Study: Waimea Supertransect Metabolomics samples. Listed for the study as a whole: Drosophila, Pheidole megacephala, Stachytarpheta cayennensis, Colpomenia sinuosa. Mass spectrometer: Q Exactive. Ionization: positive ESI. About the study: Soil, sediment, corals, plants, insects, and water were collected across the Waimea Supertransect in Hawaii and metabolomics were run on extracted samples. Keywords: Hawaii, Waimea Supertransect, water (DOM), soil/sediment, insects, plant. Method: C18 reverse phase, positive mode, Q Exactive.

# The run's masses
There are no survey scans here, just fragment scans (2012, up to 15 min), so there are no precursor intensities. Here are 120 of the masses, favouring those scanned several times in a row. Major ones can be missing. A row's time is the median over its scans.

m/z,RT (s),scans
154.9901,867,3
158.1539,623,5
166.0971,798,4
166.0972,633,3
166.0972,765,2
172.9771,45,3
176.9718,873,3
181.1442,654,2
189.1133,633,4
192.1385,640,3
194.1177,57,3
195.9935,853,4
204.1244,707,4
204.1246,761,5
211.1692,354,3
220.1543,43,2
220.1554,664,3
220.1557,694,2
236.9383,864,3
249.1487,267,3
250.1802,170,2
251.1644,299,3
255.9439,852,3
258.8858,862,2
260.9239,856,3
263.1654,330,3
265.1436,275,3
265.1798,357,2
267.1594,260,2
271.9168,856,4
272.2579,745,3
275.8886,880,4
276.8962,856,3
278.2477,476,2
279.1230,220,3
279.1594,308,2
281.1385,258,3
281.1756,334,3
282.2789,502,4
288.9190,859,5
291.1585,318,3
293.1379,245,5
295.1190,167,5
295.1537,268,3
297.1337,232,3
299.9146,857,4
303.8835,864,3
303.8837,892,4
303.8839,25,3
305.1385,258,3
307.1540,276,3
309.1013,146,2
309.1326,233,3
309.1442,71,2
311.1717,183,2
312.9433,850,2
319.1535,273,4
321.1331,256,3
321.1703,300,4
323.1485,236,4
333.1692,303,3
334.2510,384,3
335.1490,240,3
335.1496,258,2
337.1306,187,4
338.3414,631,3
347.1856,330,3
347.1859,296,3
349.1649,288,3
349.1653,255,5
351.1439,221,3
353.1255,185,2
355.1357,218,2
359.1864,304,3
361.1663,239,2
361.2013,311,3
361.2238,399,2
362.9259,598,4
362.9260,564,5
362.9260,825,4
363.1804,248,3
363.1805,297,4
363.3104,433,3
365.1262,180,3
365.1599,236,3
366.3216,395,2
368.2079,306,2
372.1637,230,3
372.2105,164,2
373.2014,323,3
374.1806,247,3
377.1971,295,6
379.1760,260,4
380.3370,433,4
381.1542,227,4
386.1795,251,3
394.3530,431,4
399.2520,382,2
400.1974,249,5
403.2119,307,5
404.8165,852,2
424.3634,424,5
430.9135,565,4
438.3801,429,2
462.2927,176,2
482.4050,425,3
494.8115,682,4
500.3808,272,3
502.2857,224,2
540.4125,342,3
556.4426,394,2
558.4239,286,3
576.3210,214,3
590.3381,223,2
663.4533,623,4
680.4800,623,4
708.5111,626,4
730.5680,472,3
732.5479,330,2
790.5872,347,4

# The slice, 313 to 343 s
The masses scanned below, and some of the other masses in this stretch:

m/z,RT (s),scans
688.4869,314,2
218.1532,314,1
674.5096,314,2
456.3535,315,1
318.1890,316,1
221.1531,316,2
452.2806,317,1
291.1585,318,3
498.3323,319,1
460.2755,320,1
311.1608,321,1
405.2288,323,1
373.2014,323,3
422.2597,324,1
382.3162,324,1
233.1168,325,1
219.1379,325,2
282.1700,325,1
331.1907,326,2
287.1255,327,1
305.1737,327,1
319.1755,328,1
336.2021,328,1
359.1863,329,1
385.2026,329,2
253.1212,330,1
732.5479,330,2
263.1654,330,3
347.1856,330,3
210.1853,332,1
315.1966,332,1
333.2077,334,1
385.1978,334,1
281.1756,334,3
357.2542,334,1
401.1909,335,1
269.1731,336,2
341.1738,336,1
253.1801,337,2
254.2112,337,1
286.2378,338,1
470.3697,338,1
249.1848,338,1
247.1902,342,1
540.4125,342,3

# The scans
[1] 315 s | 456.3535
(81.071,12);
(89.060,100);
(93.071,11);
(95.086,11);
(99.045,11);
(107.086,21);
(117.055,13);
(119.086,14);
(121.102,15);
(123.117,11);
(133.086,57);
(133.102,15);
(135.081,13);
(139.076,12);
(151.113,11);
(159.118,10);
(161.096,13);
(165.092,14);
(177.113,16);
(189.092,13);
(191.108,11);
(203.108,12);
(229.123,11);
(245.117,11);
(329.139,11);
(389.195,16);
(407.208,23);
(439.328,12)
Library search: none. Formula: undetermined. Precursor loses NH3 to 439.328. Small ions: 165.092 C10H13O2+, 159.118 C12H15+, 151.113 C10H15O+, 133.102 C10H13+, 123.117 C9H15+, 121.102 C9H13+, 119.086 C9H11+, 117.055 C5H9O3+, 107.086 C8H11+, 99.045 C5H7O2+, 95.086 C7H11+, 93.071 C7H9+, 89.060 C4H9O2+, 81.071 C6H9+.

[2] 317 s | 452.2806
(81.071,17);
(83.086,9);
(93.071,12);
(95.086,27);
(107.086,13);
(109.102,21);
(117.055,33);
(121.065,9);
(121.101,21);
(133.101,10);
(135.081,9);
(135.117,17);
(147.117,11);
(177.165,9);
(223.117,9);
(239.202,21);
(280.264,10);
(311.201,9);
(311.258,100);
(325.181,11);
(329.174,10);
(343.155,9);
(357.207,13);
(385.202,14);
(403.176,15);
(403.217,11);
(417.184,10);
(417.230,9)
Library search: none. Ranked ion formulas (unconfirmed): C28H38NO4+ 0.40. Small ions: 147.117 C11H15+, 135.117 C10H15+, 133.101 C10H13+, 121.101 C9H13+, 117.055 C5H9O3+, 109.102 C8H13+, 107.086 C8H11+, 95.086 C7H11+, 93.071 C7H9+, 83.086 C6H11+, 81.071 C6H9+.

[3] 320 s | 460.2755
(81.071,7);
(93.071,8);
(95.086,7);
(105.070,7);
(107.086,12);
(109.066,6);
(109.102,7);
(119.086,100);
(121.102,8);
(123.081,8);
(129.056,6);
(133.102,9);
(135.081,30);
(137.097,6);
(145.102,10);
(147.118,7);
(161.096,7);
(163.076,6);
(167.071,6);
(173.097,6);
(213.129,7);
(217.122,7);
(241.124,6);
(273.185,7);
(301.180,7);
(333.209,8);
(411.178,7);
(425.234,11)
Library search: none. Formula: undetermined. Small ions: 147.118 C11H15+, 145.102 C11H13+, 137.097 C9H13O+, 133.102 C10H13+, 129.056 C6H9O3+, 123.081 C8H11O+, 121.102 C9H13+, 119.086 C9H11+, 109.102 C8H13+, 109.066 C7H9O+, 107.086 C8H11+, 105.070 C8H9+, 95.086 C7H11+, 93.071 C7H9+, 81.071 C6H9+.

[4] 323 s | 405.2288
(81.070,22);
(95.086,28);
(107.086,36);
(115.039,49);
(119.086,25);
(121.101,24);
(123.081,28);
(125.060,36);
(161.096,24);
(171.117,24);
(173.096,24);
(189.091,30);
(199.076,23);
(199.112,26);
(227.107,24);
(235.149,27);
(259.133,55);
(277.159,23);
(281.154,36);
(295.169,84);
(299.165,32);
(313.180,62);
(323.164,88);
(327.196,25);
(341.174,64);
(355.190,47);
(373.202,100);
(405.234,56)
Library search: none. Ranked ion formulas (unconfirmed): C23H33O6+ 0.28. Small ions: 171.117 C13H15+, 121.101 C9H13+, 119.086 C9H11+, 115.039 C5H7O3+, 107.086 C8H11+, 95.086 C7H11+, 81.070 C6H9+.

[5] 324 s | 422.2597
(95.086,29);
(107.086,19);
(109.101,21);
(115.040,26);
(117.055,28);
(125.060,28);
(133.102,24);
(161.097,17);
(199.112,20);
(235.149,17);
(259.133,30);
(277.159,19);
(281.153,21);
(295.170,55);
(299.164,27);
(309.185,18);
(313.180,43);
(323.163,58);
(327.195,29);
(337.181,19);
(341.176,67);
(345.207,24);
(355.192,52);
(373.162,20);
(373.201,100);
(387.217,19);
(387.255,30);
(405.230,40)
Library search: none. Formula: undetermined. Small ions: 133.102 C10H13+, 117.055 C5H9O3+, 115.040 C5H7O3+, 109.101 C8H13+, 107.086 C8H11+, 95.086 C7H11+.

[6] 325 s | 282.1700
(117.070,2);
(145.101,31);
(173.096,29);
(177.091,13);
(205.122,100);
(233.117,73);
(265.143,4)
The ion is C15H24NO4+.
Fragment ions: m/z 145.101 C11H13+; m/z 173.096 C12H13O+; m/z 177.091 C11H13O2+; m/z 205.122 C13H17O2+; m/z 233.117 C14H17O3+; m/z 265.143 C15H21O4+

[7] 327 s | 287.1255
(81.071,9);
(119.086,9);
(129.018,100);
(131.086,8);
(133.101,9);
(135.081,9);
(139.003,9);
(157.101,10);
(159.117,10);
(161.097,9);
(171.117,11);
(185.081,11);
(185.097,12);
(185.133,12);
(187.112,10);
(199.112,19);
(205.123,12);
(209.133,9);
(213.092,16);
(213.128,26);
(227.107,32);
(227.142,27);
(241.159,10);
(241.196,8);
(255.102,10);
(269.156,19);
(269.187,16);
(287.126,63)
Ion formula probably C15H20NaO4+.
Fragment ions: m/z 81.071 C6H9+; m/z 119.086 C9H11+; m/z 129.018 C5H5O4+; m/z 131.086 C10H11+; m/z 133.101 C10H13+; m/z 135.081 C9H11O+; m/z 157.101 C12H13+; m/z 159.117 C12H15+; m/z 161.097 C11H13O+; m/z 171.117 C13H15+; m/z 185.081 C9H13O4+; m/z 185.097 C13H13O+; m/z 185.133 C14H17+; m/z 187.112 C13H15O+; m/z 199.112 C14H15O+; m/z 205.123 C13H17O2+; m/z 213.092 C14H13O2+; m/z 213.128 C15H17O+; m/z 227.107 C15H15O2+; m/z 287.126 C15H20NaO4+ (precursor)

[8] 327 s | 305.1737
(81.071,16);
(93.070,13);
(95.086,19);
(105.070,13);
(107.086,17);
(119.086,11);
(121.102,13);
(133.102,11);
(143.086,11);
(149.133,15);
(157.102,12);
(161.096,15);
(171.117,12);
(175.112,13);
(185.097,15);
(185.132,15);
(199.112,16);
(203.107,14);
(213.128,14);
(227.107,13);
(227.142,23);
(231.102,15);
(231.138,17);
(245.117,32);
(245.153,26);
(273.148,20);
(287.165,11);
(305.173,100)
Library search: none. Formula: undetermined. Precursor loses H2O to 287.165, CH4O to 273.148, C2H4O2 to 245.153. Small ions: 171.117 C13H15+, 157.102 C12H13+, 149.133 C11H17+, 143.086 C11H11+, 133.102 C10H13+, 121.102 C9H13+, 119.086 C9H11+, 107.086 C8H11+, 105.070 C8H9+, 95.086 C7H11+, 93.070 C7H9+, 81.071 C6H9+.

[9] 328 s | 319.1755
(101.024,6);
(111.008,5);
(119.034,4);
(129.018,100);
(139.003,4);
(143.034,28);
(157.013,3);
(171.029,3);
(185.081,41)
Likely formula C15H26O7 ([M+H]+, ion C15H27O7+).
Candidates for C15H26O7 [M+H]+, with the chance of each: CCCCOC(=O)CC(O)(CC(=O)OCCCC)C(=O)OC (in silico), p=0.12; CCCCOC(=O)CC(O)(CC(=O)OC)C(=O)OCCCC (in silico), p=0.07; CCCCOC(CC(=O)OC)(CC(=O)OCCC)C(=O)OC, p=0.03; not listed, p=0.78
Fragment ions: m/z 101.024 C4H5O3+; m/z 111.008 C5H3O3+; m/z 129.018 C5H5O4+; m/z 143.034 C6H7O4+; m/z 185.081 C9H13O4+

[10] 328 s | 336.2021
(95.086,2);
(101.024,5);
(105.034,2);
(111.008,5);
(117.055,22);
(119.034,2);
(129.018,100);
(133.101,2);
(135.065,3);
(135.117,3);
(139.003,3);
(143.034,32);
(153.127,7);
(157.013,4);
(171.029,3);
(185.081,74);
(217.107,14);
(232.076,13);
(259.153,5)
Comes out with scan 9, and the two masses fit one molecule, C15H26O7, as [M+H]+ there and [M+NH4]+ here. That would make the ion C15H30NO7+.
Candidates for C15H26O7 [M+NH4]+, with the chance of each: CCCCOC(=O)CC(O)(CC(=O)OCCCC)C(=O)OC (in silico), p=0.08; CCCCOC(=O)CC(O)(CC(=O)OC)C(=O)OCCCC (in silico), p=0.04; not listed, p=0.88
Fragment ions: m/z 101.024 C4H5O3+; m/z 111.008 C5H3O3+; m/z 117.055 C5H9O3+; m/z 129.018 C5H5O4+; m/z 143.034 C6H7O4+; m/z 153.127 C10H17O+; m/z 217.107 C10H17O5+

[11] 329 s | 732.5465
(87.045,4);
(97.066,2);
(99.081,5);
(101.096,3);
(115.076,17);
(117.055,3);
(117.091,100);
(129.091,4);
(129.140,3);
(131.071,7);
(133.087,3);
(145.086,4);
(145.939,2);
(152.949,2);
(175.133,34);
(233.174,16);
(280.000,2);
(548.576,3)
[M+NH4]+ of C36H74O13, probably PPG (12), CC(O)COC(C)COC(C)COC(C)COC(C)COC(C)COC(C)COC(C)COC(C)COC(C)COC(C)COC(C)CO.
Candidates for C36H74O13 [M+NH4]+, with the chance of each: PPG (12), CC(O)COC(C)COC(C)COC(C)COC(C)COC(C)COC(C)COC(C)COC(C)COC(C)COC(C)COC(C)CO, p=0.77; not listed, p=0.23
Fragment ions: m/z 99.081 C6H11O+; m/z 115.076 C6H11O2+; m/z 117.091 C6H13O2+; m/z 131.071 C6H11O3+; m/z 175.133 C9H19O3+; m/z 233.174 C12H25O4+

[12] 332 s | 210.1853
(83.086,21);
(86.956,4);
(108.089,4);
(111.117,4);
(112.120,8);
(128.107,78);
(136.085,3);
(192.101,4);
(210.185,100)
Likely formula C13H23NO ([M+H]+, ion C13H24NO+).
Fragment ions: m/z 83.086 C6H11+; m/z 111.117 C8H15+; m/z 128.107 C7H14NO+; m/z 210.185 C13H24NO+ (precursor)

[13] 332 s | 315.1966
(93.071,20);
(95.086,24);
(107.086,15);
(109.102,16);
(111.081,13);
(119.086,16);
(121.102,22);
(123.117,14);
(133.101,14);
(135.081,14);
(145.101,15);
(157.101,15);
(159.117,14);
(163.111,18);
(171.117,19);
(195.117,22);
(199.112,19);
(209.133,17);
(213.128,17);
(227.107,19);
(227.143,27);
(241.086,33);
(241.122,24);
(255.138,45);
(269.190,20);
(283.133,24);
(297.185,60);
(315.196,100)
Ion formula probably C20H27O3+.
Fragment ions: m/z 93.071 C7H9+; m/z 95.086 C7H11+; m/z 107.086 C8H11+; m/z 109.102 C8H13+; m/z 111.081 C7H11O+; m/z 119.086 C9H11+; m/z 121.102 C9H13+; m/z 123.117 C9H15+; m/z 133.101 C10H13+; m/z 135.081 C9H11O+; m/z 145.101 C11H13+; m/z 157.101 C12H13+; m/z 159.117 C12H15+; m/z 163.111 C11H15O+; m/z 171.117 C13H15+; m/z 195.117 C15H15+; m/z 199.112 C14H15O+; m/z 209.133 C16H17+; m/z 213.128 C15H17O+; m/z 227.107 C15H15O2+; m/z 227.143 C16H19O+; m/z 241.122 C16H17O2+; m/z 255.138 C17H19O2+; m/z 269.190 C19H25O+; m/z 297.185 C20H25O2+; m/z 315.196 C20H27O3+ (precursor)

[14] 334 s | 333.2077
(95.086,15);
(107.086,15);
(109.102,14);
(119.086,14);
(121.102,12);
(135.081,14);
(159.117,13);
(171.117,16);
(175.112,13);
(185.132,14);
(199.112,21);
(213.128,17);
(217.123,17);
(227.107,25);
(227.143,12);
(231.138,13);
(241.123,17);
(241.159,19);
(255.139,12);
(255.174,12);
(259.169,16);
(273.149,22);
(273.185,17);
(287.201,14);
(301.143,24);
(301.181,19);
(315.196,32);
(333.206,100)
Ion formula probably C20H29O4+.
Fragment ions: m/z 95.086 C7H11+; m/z 107.086 C8H11+; m/z 109.102 C8H13+; m/z 119.086 C9H11+; m/z 121.102 C9H13+; m/z 135.081 C9H11O+; m/z 159.117 C12H15+; m/z 171.117 C13H15+; m/z 175.112 C12H15O+; m/z 185.132 C14H17+; m/z 199.112 C14H15O+; m/z 213.128 C15H17O+; m/z 217.123 C14H17O2+; m/z 227.143 C16H19O+; m/z 231.138 C15H19O2+; m/z 241.159 C17H21O+; m/z 255.139 C17H19O2+; m/z 255.174 C18H23O+; m/z 259.169 C17H23O2+; m/z 273.149 C17H21O3+; m/z 273.185 C18H25O2+; m/z 287.201 C19H27O2+; m/z 301.181 C19H25O3+; m/z 315.196 C20H27O3+; m/z 333.206 C20H29O4+ (precursor)

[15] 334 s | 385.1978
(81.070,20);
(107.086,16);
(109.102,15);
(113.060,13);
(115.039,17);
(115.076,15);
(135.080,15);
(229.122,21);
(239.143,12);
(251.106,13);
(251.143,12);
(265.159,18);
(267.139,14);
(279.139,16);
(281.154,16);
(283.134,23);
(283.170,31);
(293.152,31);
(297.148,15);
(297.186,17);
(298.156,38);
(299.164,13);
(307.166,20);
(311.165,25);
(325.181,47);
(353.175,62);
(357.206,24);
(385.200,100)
Ion formula probably C21H30NaO5+. A better scan would help confirm this.
Fragment ions: m/z 81.070 C6H9+; m/z 107.086 C8H11+; m/z 109.102 C8H13+; m/z 113.060 C6H9O2+; m/z 115.039 C5H7O3+; m/z 115.076 C6H11O2+; m/z 135.080 C9H11O+; m/z 229.122 C15H17O2+; m/z 239.143 C17H19O+; m/z 251.106 C15H16NaO2+; m/z 251.143 C18H19O+; m/z 265.159 C19H21O+; m/z 267.139 C18H19O2+; m/z 279.139 C19H19O2+; m/z 281.154 C19H21O2+; m/z 283.134 C18H19O3+; m/z 283.170 C19H23O2+; m/z 293.152 C18H22NaO2+; m/z 297.186 C20H25O2+; m/z 311.165 C20H23O3+; m/z 325.181 C21H25O3+; m/z 353.175 C20H26NaO4+; m/z 357.206 C20H30NaO4+; m/z 385.200 C21H30NaO5+ (precursor)

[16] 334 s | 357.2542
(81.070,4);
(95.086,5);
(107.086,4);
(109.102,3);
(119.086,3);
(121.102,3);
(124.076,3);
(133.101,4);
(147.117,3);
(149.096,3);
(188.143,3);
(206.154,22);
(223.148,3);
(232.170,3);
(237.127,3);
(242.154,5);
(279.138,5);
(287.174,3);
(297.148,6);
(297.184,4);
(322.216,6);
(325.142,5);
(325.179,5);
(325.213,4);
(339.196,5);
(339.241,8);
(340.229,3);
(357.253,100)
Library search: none. Formula: undetermined. Precursor loses NH3 to 340.229. Small ions: 147.117 C11H15+, 133.101 C10H13+, 121.102 C9H13+, 119.086 C9H11+, 109.102 C8H13+, 107.086 C8H11+, 95.086 C7H11+, 81.070 C6H9+.

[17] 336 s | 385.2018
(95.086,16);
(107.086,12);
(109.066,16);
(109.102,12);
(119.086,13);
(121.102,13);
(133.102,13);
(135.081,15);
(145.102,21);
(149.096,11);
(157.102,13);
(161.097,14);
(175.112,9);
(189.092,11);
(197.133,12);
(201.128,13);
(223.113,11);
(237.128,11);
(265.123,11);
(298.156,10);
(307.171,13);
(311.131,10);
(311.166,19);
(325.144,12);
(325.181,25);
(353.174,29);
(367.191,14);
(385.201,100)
Ion formula probably C23H29O5+.
Fragment ions: m/z 95.086 C7H11+; m/z 107.086 C8H11+; m/z 109.066 C7H9O+; m/z 109.102 C8H13+; m/z 119.086 C9H11+; m/z 121.102 C9H13+; m/z 133.102 C10H13+; m/z 135.081 C9H11O+; m/z 145.102 C11H13+; m/z 149.096 C10H13O+; m/z 157.102 C12H13+; m/z 161.097 C11H13O+; m/z 175.112 C12H15O+; m/z 189.092 C12H13O2+; m/z 197.133 C15H17+; m/z 201.128 C14H17O+; m/z 223.113 C16H15O+; m/z 237.128 C17H17O+; m/z 265.123 C18H17O2+; m/z 298.156 C19H22O3+•; m/z 307.171 C21H23O2+; m/z 311.166 C20H23O3+; m/z 325.144 C20H21O4+; m/z 325.181 C21H25O3+; m/z 367.191 C23H27O4+; m/z 385.201 C23H29O5+ (precursor)

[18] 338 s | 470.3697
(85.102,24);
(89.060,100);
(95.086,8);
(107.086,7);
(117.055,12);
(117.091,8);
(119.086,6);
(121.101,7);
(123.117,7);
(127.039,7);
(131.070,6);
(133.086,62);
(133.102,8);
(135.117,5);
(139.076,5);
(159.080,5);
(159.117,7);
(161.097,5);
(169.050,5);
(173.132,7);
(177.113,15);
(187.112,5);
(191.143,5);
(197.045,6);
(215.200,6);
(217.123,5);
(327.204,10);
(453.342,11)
Tentatively CCCCCCCCCOCCOCCOCCOCCOCCOCCOCCO or a related isomer (C23H48O8, [M+NH4]+).
Candidates for C23H48O8 [M+NH4]+, with the chance of each: CCCCCCCCCOCCOCCOCCOCCOCCOCCOCCO, p=0.27; not listed, p=0.73
Fragment ions: m/z 85.102 C6H13+; m/z 89.060 C4H9O2+; m/z 95.086 C7H11+; m/z 107.086 C8H11+; m/z 117.055 C5H9O3+; m/z 117.091 C6H13O2+; m/z 119.086 C9H11+; m/z 121.101 C9H13+; m/z 123.117 C9H15+; m/z 127.039 C6H7O3+; m/z 131.070 C6H11O3+; m/z 133.086 C6H13O3+; m/z 133.102 C10H13+; m/z 135.117 C10H15+; m/z 139.076 C8H11O2+; m/z 159.080 C11H11O+; m/z 159.117 C12H15+; m/z 161.097 C11H13O+; m/z 169.050 C8H9O4+; m/z 173.132 C13H17+; m/z 177.113 C8H17O4+; m/z 187.112 C13H15O+; m/z 215.200 C13H27O2+; m/z 217.123 C14H17O2+; m/z 327.204 C14H31O8+; m/z 453.342 C23H49O8+

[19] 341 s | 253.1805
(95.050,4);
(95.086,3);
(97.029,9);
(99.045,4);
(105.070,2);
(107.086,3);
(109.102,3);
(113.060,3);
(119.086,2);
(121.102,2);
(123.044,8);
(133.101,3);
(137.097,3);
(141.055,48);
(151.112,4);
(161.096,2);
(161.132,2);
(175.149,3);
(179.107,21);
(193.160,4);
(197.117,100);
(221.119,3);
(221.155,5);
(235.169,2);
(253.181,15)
Likely formula C15H24O3 ([M+H]+, ion C15H25O3+).
Fragment ions: m/z 95.050 C6H7O+; m/z 97.029 C5H5O2+; m/z 123.044 C7H7O2+; m/z 141.055 C7H9O3+; m/z 151.112 C10H15O+; m/z 179.107 C11H15O2+; m/z 197.117 C11H17O3+; m/z 221.155 C14H21O2+; m/z 253.181 C15H25O3+ (precursor)

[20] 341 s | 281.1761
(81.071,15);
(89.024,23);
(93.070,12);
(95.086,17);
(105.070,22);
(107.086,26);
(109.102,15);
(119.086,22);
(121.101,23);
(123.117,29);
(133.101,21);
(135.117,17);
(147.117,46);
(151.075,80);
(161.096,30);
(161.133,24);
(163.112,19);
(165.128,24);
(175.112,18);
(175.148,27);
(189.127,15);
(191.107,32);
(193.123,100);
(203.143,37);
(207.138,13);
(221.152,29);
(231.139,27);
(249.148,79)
The ion is C16H25O4+.
Fragment ions: m/z 81.071 C6H9+; m/z 89.024 C3H5O3+; m/z 93.070 C7H9+; m/z 95.086 C7H11+; m/z 105.070 C8H9+; m/z 107.086 C8H11+; m/z 109.102 C8H13+; m/z 119.086 C9H11+; m/z 121.101 C9H13+; m/z 123.117 C9H15+; m/z 133.101 C10H13+; m/z 135.117 C10H15+; m/z 147.117 C11H15+; m/z 151.075 C9H11O2+; m/z 161.096 C11H13O+; m/z 161.133 C12H17+; m/z 163.112 C11H15O+; m/z 165.128 C11H17O+; m/z 175.112 C12H15O+; m/z 175.148 C13H19+; m/z 189.127 C13H17O+; m/z 191.107 C12H15O2+; m/z 193.123 C12H17O2+; m/z 203.143 C14H19O+; m/z 207.138 C13H19O2+; m/z 231.139 C15H19O2+; m/z 249.148 C15H21O3+

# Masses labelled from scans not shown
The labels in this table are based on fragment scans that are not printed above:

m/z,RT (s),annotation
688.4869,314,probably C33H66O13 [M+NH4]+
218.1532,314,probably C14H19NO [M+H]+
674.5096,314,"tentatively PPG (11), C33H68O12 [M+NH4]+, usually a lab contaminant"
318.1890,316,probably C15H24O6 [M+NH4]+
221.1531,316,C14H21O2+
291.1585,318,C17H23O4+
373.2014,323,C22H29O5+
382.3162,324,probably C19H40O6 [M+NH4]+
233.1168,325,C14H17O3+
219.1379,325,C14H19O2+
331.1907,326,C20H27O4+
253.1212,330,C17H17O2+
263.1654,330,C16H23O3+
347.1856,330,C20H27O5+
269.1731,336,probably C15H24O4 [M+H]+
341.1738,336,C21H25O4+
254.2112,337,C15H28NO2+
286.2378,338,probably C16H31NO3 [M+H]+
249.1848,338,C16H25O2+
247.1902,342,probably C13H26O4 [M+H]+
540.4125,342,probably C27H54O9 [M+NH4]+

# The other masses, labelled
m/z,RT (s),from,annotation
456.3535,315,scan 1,unassigned
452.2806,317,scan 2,unassigned
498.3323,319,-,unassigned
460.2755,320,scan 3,unassigned
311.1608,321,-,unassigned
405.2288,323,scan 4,unassigned
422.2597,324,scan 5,unassigned
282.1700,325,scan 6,C15H24NO4+
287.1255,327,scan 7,tentatively C15H20NaO4+
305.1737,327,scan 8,unassigned
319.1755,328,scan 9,probably C15H26O7 [M+H]+
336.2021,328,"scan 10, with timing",probably [M+NH4]+ of the molecule that gives 319.1755 (C15H26O7)
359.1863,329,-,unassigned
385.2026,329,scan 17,tentatively C23H29O5+
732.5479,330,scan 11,"likely PPG (12), C36H74O13 [M+NH4]+, usually a lab contaminant"
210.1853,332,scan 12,probably C13H23NO [M+H]+
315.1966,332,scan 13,tentatively C20H27O3+
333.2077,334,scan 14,tentatively C20H29O4+
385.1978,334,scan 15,tentatively C21H30NaO5+
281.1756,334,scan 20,C16H25O4+
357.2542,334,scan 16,unassigned
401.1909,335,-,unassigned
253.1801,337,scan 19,probably C15H24O3 [M+H]+
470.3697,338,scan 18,"tentatively CCCCCCCCCOCCOCCOCCOCCOCCOCCOCCO or an isomer, C23H48O8 [M+NH4]+, usually a lab contaminant"

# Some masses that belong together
- At 328 s, 2 masses probably come from one molecule, C15H26O7: 319.1755 [M+H]+ and 336.2021 [M+NH4]+.